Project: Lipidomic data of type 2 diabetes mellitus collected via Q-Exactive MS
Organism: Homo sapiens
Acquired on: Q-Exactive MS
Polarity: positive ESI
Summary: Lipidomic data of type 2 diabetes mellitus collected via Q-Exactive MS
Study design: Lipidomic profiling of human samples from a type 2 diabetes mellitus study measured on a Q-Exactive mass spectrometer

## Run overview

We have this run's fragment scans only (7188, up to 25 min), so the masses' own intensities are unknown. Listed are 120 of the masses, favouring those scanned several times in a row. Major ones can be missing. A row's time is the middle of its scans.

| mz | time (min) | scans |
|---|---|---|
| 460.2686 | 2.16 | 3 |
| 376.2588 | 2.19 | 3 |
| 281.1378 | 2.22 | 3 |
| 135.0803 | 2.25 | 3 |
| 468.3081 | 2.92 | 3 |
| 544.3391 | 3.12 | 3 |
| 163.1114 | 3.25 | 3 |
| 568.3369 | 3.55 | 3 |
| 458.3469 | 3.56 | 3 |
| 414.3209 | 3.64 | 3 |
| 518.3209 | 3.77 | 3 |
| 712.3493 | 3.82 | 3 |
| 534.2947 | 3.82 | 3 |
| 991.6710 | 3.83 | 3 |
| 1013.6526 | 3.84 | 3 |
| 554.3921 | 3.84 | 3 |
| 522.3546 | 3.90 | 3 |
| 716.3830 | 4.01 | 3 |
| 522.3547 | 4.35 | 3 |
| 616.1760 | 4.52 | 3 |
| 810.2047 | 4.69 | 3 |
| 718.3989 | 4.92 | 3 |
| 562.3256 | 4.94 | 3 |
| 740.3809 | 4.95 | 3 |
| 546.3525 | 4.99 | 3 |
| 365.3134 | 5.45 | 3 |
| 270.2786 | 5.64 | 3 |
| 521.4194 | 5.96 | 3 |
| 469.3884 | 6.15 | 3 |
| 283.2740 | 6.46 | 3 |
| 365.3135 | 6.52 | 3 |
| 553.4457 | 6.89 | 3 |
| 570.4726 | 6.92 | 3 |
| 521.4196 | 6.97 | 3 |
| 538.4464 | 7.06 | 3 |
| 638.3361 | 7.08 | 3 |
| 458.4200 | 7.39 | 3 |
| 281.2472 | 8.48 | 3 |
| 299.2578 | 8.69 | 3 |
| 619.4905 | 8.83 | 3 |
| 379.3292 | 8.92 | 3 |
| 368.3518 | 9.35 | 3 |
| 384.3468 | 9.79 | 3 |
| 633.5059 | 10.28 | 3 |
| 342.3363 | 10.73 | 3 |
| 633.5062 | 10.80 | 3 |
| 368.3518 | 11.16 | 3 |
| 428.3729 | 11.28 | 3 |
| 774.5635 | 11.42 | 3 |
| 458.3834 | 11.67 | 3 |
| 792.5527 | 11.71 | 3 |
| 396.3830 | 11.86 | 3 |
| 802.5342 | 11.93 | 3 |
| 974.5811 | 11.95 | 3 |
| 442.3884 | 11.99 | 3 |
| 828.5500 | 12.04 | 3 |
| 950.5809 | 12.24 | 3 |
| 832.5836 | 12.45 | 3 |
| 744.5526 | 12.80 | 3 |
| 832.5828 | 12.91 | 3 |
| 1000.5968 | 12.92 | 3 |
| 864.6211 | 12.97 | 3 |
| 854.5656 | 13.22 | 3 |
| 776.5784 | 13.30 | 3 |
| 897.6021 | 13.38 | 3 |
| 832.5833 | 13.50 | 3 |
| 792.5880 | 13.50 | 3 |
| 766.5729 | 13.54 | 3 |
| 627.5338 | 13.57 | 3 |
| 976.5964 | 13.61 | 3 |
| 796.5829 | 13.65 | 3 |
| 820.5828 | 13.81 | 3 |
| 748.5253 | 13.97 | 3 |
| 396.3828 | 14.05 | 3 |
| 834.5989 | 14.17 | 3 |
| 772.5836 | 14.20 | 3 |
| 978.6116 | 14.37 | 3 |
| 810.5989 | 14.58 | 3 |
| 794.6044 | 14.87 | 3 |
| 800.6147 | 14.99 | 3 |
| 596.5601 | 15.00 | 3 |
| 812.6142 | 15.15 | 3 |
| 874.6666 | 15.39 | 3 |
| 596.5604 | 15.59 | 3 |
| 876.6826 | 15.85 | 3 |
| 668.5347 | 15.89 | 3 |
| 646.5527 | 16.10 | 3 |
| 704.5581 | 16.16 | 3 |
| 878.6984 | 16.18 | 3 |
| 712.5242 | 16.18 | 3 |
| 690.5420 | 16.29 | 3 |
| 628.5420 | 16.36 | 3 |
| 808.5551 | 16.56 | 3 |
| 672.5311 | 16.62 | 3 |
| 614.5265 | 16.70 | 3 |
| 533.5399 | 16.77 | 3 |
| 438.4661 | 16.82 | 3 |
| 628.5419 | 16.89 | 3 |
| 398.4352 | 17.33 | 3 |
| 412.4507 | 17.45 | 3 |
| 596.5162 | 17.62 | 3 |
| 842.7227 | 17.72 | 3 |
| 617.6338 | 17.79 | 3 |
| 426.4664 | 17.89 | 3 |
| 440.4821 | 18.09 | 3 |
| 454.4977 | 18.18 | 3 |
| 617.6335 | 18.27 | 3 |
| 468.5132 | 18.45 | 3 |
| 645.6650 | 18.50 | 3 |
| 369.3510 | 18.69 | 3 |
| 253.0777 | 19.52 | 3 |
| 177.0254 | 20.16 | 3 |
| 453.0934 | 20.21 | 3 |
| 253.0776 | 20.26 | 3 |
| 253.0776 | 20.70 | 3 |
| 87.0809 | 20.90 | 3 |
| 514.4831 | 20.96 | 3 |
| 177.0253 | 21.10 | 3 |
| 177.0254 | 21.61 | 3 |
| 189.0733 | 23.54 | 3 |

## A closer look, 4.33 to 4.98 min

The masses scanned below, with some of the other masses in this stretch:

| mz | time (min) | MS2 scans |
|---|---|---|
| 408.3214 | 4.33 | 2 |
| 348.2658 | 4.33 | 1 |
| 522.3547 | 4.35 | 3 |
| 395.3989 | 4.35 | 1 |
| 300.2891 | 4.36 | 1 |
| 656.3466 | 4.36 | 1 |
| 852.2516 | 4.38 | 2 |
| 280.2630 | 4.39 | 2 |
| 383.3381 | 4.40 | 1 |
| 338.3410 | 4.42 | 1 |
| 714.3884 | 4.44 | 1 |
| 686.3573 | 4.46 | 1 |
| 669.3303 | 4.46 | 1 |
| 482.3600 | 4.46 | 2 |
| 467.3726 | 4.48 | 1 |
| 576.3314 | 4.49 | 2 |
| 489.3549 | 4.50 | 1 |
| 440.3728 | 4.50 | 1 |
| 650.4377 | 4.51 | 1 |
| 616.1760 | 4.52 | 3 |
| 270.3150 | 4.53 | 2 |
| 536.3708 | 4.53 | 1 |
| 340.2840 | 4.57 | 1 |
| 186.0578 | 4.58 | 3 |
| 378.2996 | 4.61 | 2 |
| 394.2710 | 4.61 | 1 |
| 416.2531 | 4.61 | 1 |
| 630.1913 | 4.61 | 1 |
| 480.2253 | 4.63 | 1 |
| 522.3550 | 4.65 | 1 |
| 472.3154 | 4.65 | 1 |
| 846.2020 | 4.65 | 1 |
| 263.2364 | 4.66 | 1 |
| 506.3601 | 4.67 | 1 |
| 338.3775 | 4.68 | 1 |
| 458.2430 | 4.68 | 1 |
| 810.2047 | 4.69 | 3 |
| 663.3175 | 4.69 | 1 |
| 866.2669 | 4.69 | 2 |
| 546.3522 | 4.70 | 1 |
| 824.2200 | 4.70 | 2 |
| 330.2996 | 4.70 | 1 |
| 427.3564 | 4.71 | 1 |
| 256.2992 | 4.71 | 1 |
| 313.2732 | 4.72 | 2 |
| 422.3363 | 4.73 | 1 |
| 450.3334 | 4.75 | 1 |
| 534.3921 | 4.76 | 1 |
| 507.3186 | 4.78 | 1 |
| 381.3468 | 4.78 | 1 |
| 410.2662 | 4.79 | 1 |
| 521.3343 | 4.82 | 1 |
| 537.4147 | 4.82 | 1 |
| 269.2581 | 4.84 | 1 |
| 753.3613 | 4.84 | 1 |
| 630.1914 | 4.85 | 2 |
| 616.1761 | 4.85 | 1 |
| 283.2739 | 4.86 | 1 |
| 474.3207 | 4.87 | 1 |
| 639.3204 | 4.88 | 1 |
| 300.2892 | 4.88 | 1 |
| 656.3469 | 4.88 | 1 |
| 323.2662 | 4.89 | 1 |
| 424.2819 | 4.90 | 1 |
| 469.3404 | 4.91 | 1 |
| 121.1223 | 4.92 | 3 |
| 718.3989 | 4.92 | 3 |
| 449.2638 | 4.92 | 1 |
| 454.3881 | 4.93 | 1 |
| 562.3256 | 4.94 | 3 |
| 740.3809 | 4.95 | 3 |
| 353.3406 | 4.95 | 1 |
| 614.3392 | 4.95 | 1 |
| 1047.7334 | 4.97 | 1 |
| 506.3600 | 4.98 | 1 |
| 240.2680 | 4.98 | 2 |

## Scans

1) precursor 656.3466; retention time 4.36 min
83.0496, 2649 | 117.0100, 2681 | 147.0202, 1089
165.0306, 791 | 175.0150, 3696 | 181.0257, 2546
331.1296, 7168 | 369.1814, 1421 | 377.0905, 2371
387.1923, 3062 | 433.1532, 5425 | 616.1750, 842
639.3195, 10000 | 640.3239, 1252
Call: Fragments with one fitting formula: 83.0496 C5H7O+.

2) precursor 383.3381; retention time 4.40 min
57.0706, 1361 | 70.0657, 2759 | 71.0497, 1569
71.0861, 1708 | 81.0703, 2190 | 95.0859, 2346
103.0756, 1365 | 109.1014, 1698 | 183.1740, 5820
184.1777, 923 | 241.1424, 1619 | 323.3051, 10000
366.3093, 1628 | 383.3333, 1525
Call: Fragments with one fitting formula: 109.1014 C8H13+, 103.0756 C5H11O2+, 95.0859 C7H11+, 81.0703 C6H9+, 71.0861 C5H11+, 71.0497 C4H7O+, 70.0657 C4H8N+. Possible markers: 70.0657 (proline immonium).

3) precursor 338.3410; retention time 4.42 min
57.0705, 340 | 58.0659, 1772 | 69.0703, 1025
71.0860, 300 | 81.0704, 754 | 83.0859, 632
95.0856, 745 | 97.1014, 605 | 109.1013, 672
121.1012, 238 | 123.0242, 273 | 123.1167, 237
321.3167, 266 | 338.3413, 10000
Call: Tentatively the lipid FA 22:1 amide (C22H43NO, [M+H]+).
Annotated peaks:
57.0705 C4H9+
58.0659 C3H8N+
69.0703 C5H9+
71.0860 C5H11+
81.0704 C6H9+
83.0859 C6H11+
95.0856 C7H11+
97.1014 C7H13+
109.1013 C8H13+
121.1012 C9H13+
123.1167 C9H15+
321.3167 C22H41O+ (loss of NH3)
338.3413 C22H44NO+ (precursor)

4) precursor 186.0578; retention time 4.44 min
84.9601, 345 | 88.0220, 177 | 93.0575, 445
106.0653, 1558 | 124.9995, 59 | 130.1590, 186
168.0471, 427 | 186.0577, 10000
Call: Ion formula probably C8H12NO2S+.
Annotated peaks:
88.0220 C3H6NS+ (loss of C5H6O2)
93.0575 C6H7N+•
106.0653 C7H8N+ (loss of CH4O2S)
186.0577 C8H12NO2S+ (precursor)

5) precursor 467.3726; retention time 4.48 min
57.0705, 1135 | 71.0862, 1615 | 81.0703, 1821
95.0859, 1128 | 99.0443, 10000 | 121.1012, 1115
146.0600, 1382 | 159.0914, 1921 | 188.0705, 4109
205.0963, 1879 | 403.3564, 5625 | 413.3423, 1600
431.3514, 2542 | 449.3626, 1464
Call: Ion formula probably C28H51O5+. This scan alone may not settle the call.
Annotated peaks:
57.0705 C4H9+
71.0862 C5H11+
81.0703 C6H9+
95.0859 C7H11+
99.0443 C5H7O2+
121.1012 C9H13+
413.3423 C28H45O2+ (loss of 3 H2O)
449.3626 C28H49O4+ (loss of H2O)

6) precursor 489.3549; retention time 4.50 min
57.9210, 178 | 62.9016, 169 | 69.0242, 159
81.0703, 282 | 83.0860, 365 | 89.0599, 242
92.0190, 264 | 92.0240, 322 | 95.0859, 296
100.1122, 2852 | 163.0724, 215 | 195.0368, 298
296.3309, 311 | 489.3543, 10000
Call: Fragments with one fitting formula: 100.1122 C6H14N+, 95.0859 C7H11+, 92.0240 C4H2N3+, 89.0599 C4H9O2+, 83.0860 C6H11+, 81.0703 C6H9+.

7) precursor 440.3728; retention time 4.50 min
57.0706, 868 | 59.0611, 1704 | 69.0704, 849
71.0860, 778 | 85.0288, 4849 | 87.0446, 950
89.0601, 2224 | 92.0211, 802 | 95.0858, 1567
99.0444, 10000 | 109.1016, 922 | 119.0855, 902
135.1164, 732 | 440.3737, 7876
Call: Ion formula probably C26H50NO4+.
Annotated peaks:
57.0706 C4H9+
69.0704 C5H9+
71.0860 C5H11+
85.0288 C4H5O2+
87.0446 C4H7O2+
95.0858 C7H11+
99.0444 C5H7O2+
109.1016 C8H13+
119.0855 C9H11+
135.1164 C10H15+
440.3737 C26H50NO4+ (precursor)

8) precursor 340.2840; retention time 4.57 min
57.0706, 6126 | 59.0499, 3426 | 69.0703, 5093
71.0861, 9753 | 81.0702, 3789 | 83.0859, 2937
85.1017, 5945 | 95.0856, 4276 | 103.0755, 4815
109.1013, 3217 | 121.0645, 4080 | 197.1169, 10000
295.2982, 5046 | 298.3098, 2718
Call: Ion C20H38NO3+, likely [M+NH4]+ of C20H34O3; structure open.
Annotated peaks:
57.0706 C4H9+
59.0499 C3H7O+
69.0703 C5H9+
71.0861 C5H11+
81.0702 C6H9+
83.0859 C6H11+
85.1017 C6H13+
95.0856 C7H11+
103.0755 C5H11O2+
109.1013 C8H13+
121.0645 C8H9O+
197.1169 C11H17O3+

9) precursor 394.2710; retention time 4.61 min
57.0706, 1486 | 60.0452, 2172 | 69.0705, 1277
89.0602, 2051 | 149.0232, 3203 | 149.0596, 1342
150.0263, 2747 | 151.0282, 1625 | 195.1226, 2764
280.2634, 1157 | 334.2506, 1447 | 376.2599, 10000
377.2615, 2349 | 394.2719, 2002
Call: Precursor loses C2H4O2 to 334.2506. Fragments with one fitting formula: 149.0232 C8H5O3+, 89.0602 C4H9O2+, 69.0705 C5H9+. Possible markers: 149.0232 (phthalate), 89.0602 (polyethylene glycol unit).

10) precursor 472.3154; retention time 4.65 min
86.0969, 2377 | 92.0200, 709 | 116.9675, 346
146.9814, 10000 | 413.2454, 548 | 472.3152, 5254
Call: Ion C23H48NNaO5P+, likely [M+Na]+ of C23H48NO5P; structure open.
Annotated peaks:
86.0969 C5H12N+
146.9814 C2H5NaO4P+
472.3152 C23H48NNaO5P+ (precursor)
Possible structures (probability):
CCCCCCCCCCCCCCCCCC(=O)OP(=O)(O)OCC[N+](C)(C)C as [M+Na]+, p=0.14
CCCCCCCCCCCCOC1CCCC1COP(=O)([O-])OCC[N+](C)(C)C as [M+Na]+, p=0.07
CCCCCCCCCCCCOCC1CCCC1OP(=O)([O-])OCC[N+](C)(C)C as [M+Na]+, p=0.05
other, p=0.74

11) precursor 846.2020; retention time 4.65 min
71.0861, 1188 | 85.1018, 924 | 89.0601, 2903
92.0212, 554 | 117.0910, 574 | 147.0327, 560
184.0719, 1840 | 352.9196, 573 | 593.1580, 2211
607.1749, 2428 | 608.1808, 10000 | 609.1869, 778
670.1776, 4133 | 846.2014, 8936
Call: Fragments with one fitting formula: 117.0910 C6H13O2+, 89.0601 C4H9O2+, 85.1018 C6H13+, 71.0861 C5H11+. Possible markers: 89.0601 (polyethylene glycol unit).

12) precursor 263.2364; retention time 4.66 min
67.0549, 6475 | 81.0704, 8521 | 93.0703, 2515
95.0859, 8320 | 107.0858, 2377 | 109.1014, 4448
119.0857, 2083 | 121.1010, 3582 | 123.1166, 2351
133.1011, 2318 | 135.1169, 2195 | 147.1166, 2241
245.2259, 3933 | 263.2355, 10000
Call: Precursor loses H2O to 245.2259. Fragments with one fitting formula: 135.1169 C10H15+, 133.1011 C10H13+, 123.1166 C9H15+, 121.1010 C9H13+, 119.0857 C9H11+, 109.1014 C8H13+, 107.0858 C8H11+, 95.0859 C7H11+, 93.0703 C7H9+, 81.0704 C6H9+.

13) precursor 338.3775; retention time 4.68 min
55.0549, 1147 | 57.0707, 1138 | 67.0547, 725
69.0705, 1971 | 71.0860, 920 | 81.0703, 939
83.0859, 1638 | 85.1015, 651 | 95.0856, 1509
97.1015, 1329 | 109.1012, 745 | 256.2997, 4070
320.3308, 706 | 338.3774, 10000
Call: Ion C23H48N+, likely [M+H]+ of C23H47N; structure open.
Annotated peaks:
55.0549 C4H7+
57.0707 C4H9+
67.0547 C5H7+
69.0705 C5H9+
71.0860 C5H11+
81.0703 C6H9+
83.0859 C6H11+
85.1015 C6H13+
95.0856 C7H11+
97.1015 C7H13+
109.1012 C8H13+
256.2997 C17H38N+ (loss of C6H10)
338.3774 C23H48N+ (precursor)

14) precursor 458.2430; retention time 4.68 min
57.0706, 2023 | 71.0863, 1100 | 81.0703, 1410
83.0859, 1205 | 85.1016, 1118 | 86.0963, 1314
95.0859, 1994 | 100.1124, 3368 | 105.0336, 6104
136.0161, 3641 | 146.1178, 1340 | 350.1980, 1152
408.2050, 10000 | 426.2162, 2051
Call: Fragments with one fitting formula: 146.1178 C7H16NO2+, 100.1124 C6H14N+, 95.0859 C7H11+, 86.0963 C5H12N+, 85.1016 C6H13+, 83.0859 C6H11+, 81.0703 C6H9+.

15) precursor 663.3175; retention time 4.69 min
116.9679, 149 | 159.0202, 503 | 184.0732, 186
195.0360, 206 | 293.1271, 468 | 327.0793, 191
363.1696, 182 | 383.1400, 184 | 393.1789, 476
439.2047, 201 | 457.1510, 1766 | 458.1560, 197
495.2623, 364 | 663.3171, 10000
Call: Ion formula probably C33H54NaO8P2+.
Annotated peaks:
457.1510 C19H32NaO7P2+
495.2623 C21H46NaO7P2+
663.3171 C33H54NaO8P2+ (precursor)
Possible structures for C33H54O8P2 [M+Na]+ (probability):
CC(C)(C)c1ccc(OP(O)OCC(CO)(CO)COP(O)Oc2ccc(C(C)(C)C)cc2C(C)(C)C)c(C(C)(C)C)c1, p=0.44
CC(C)(C)c1cccc(C(C)(C)C)c1OP(O)OCC(CO)(CO)COP(O)Oc1c(C(C)(C)C)cccc1C(C)(C)C, p=0.07
other, p=0.49

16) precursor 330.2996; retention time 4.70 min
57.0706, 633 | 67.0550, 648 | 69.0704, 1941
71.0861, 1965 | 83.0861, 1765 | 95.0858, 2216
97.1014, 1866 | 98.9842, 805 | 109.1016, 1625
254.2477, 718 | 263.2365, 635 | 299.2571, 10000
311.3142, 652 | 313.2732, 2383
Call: Ion formula C19H40NO3+; adduct and structure open.

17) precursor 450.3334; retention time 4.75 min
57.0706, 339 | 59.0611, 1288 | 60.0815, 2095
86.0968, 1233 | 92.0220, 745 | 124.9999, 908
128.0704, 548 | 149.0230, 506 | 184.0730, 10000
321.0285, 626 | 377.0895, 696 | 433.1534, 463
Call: Ion formula probably C23H49NO5P+.
Annotated peaks:
60.0815 C3H10N+
86.0968 C5H12N+
124.9999 C2H6O4P+
128.0704 C6H10NO2+
184.0730 C5H15NO4P+
Possible structures for C23H49NO5P [M+H]+ (probability):
CCCCCCCCCCCCCCCCCC(=O)OP(=O)(O)OCC[N+](C)(C)C, p=0.35
other, p=0.65

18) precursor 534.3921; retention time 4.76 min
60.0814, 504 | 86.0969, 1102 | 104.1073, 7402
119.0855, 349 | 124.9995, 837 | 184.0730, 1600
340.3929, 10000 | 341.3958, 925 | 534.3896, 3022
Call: Ion formula probably C28H57NO6P+.
Annotated peaks:
60.0814 C3H10N+
86.0969 C5H12N+
104.1073 C5H14NO+
124.9995 C2H6O4P+
184.0730 C5H15NO4P+
534.3896 C28H57NO6P+ (precursor)

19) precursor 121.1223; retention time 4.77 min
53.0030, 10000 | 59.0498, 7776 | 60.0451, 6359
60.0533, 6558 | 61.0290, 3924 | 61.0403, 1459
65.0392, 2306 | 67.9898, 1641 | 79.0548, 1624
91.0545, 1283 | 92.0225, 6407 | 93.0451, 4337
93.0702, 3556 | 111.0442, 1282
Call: Unassigned.

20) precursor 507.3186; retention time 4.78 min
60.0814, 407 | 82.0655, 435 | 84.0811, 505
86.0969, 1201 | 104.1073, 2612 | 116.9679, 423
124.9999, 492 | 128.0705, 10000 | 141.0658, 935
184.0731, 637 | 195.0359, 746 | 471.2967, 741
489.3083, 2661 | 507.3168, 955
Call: Tentative formulas, best first: C29H44N2NaO4+ 0.30; C26H43N4O6+ 0.09. Fragments with one fitting formula: 141.0658 C6H9N2O2+, 128.0705 C6H10NO2+, 104.1073 C5H14NO+, 86.0969 C5H12N+, 84.0811 C5H10N+. Possible markers: 104.1073 (choline).

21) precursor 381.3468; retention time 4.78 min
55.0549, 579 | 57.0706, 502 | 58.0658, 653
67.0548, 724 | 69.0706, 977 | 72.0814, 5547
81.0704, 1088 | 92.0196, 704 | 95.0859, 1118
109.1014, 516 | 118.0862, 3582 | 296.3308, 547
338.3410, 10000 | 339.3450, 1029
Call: Ion formula probably C23H45N2O2+.
Annotated peaks:
55.0549 C4H7+
57.0706 C4H9+
58.0658 C3H8N+
67.0548 C5H7+
69.0706 C5H9+
72.0814 C4H10N+
81.0704 C6H9+
95.0859 C7H11+
109.1014 C8H13+
118.0862 C5H12NO2+
296.3308 C20H42N+ (loss of C3H3NO2)

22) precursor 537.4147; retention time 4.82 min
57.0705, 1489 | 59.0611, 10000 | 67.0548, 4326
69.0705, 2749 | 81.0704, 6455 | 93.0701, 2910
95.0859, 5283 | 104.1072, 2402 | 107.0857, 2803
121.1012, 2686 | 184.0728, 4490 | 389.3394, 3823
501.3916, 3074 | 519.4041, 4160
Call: Fragments with one fitting formula: 121.1012 C9H13+, 107.0857 C8H11+, 104.1072 C5H14NO+, 95.0859 C7H11+, 93.0701 C7H9+, 81.0704 C6H9+, 69.0705 C5H9+, 67.0548 C5H7+. Possible markers: 104.1072 (choline).

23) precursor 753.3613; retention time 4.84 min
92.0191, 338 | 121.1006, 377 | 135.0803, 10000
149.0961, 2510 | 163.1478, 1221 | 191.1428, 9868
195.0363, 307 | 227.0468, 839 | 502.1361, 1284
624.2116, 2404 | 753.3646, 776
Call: Fragments with one fitting formula: 149.0961 C10H13O+, 135.0803 C9H11O+.

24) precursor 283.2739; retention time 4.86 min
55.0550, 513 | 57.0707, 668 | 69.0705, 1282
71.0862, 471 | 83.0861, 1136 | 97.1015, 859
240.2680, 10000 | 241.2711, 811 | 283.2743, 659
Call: Ion C17H35N2O+, likely [M+H]+ of C17H34N2O; structure open.

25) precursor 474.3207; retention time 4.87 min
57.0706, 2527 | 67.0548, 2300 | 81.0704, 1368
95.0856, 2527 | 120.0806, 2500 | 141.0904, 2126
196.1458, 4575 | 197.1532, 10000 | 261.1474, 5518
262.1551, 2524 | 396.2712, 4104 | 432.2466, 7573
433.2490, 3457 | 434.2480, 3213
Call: Fragments with one fitting formula: 120.0806 C8H10N+, 95.0856 C7H11+, 81.0704 C6H9+, 67.0548 C5H7+. Possible markers: 120.0806 (phenylalanine immonium).

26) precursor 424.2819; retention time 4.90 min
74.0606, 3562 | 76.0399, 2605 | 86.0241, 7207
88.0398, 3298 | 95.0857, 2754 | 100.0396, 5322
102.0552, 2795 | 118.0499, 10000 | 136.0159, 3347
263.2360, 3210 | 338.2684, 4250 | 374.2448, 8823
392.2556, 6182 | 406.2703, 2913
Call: Fragments with one fitting formula: 118.0499 C4H8NO3+, 102.0552 C4H8NO2+, 100.0396 C4H6NO2+, 95.0857 C7H11+, 88.0398 C3H6NO2+, 86.0241 C3H4NO2+, 76.0399 C2H6NO2+, 74.0606 C3H8NO+.

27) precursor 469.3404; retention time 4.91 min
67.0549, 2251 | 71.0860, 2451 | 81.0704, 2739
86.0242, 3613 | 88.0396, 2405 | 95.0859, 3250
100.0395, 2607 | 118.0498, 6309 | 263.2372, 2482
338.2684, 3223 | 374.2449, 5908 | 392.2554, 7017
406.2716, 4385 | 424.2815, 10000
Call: Fragments with one fitting formula: 118.0498 C4H8NO3+, 100.0395 C4H6NO2+, 95.0859 C7H11+, 88.0396 C3H6NO2+, 86.0242 C3H4NO2+, 81.0704 C6H9+, 71.0860 C5H11+, 67.0549 C5H7+.

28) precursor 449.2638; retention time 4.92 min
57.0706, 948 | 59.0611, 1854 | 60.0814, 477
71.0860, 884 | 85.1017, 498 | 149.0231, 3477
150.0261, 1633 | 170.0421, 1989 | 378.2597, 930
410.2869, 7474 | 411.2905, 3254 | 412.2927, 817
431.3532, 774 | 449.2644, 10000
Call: Fragments with one fitting formula: 149.0231 C8H5O3+, 85.1017 C6H13+, 71.0860 C5H11+. Possible markers: 149.0231 (phthalate).

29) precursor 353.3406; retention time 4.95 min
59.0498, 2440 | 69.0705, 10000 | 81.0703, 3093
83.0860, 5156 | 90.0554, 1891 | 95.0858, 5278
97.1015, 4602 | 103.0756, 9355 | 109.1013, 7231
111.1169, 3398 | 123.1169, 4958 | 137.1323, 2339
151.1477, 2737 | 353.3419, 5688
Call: Ion C23H45O2+, likely [M+H]+ of C23H44O2; structure open.
Annotated peaks:
59.0498 C3H7O+
69.0705 C5H9+
81.0703 C6H9+
83.0860 C6H11+
95.0858 C7H11+
97.1015 C7H13+
103.0756 C5H11O2+
109.1013 C8H13+
111.1169 C8H15+
123.1169 C9H15+
137.1323 C10H17+
151.1477 C11H19+
353.3419 C23H45O2+ (precursor)

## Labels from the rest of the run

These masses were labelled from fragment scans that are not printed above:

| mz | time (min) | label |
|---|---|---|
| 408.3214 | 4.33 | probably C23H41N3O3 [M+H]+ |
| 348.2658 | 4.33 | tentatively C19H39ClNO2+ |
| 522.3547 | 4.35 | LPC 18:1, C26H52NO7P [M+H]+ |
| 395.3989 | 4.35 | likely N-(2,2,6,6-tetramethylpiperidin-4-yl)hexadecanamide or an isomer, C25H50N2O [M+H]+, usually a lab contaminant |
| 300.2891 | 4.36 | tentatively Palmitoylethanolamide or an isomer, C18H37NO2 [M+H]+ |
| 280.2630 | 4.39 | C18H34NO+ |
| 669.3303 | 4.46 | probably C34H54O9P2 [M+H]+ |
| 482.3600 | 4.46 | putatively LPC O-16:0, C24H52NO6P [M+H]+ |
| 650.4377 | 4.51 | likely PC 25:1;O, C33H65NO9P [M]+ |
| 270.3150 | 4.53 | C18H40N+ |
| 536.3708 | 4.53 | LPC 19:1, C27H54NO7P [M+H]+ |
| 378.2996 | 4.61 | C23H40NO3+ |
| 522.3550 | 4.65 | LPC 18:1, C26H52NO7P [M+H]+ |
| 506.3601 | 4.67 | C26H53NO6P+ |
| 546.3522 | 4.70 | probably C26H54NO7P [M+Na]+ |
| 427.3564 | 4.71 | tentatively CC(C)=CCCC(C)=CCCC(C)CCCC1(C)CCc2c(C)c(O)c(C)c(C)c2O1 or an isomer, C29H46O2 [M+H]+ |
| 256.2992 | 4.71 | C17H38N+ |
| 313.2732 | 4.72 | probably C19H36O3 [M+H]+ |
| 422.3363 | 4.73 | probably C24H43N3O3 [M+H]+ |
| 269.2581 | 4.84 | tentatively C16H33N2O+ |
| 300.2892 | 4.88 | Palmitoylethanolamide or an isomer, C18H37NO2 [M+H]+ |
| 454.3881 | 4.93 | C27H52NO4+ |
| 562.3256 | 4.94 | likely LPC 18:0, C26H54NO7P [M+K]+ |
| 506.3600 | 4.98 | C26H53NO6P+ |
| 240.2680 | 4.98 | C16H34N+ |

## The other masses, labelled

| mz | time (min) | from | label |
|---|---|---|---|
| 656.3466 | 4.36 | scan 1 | unknown |
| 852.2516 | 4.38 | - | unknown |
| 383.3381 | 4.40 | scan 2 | unknown |
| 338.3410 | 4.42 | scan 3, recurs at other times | tentatively FA 22:1 amide, C22H43NO [M+H]+, usually a lab contaminant (perhaps background, or a peak's tail) |
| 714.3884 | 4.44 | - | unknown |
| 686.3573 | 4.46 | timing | probably [M+NH4]+ of the molecule that gives 669.3303 (C34H54O9P2) |
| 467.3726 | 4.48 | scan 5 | tentatively C28H51O5+ |
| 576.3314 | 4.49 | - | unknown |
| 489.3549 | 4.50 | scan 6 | unknown |
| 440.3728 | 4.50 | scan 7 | tentatively C26H50NO4+ |
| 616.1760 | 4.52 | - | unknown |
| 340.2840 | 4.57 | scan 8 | probably C20H34O3 [M+NH4]+ |
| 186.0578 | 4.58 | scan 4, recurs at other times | tentatively C8H12NO2S+ (perhaps background, or a peak's tail) |
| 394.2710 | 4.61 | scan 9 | unknown |
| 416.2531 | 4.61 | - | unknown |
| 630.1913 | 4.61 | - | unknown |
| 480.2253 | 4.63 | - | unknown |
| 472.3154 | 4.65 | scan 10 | probably C23H48NO5P [M+Na]+ |
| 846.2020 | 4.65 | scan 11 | unknown |
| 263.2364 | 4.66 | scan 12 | unknown |
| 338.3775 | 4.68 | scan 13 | probably C23H47N [M+H]+ |
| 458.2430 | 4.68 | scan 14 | unknown |
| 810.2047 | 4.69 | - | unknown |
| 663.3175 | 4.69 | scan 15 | tentatively C33H54NaO8P2+ |
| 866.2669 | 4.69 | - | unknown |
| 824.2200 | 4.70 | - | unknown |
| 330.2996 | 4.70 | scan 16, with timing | probably [M+NH4]+ of the molecule that gives 313.2732 (C19H36O3) |
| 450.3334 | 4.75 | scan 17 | tentatively C23H49NO5P+ |
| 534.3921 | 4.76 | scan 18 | tentatively C28H57NO6P+ |
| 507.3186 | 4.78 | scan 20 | unknown |
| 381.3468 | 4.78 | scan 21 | tentatively C23H45N2O2+ |
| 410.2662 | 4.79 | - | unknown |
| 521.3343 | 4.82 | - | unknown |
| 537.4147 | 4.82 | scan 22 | unknown |
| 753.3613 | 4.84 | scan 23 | unknown |
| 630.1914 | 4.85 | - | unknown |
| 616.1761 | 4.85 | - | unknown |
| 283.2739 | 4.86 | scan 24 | probably C17H34N2O [M+H]+ |
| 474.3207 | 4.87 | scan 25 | unknown |
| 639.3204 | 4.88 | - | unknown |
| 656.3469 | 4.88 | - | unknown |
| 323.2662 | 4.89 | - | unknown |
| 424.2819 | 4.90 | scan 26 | unknown |
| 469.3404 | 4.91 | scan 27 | unknown |
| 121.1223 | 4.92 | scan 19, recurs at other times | unknown (perhaps background, or a peak's tail) |
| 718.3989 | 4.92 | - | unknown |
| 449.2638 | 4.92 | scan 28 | unknown |
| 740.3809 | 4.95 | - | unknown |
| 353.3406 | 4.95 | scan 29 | probably C23H44O2 [M+H]+ |
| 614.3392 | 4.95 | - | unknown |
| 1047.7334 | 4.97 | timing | probably [2M+H]+ of the molecule that gives 562.3256 (likely LPC 18:0) |

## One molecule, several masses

- At 4.46 min, 2 masses probably come from one molecule, C34H54O9P2: 669.3303 [M+H]+ and 686.3573 [M+NH4]+.
- At 4.72 min, 2 masses probably come from one molecule, C19H36O3: 313.2732 [M+H]+ and 330.2996 [M+NH4]+.
- At 4.94 min, 2 masses probably come from one molecule, likely LPC 18:0 (C26H54NO7P): 562.3256 [M+K]+ and 1047.7334 [2M+H]+.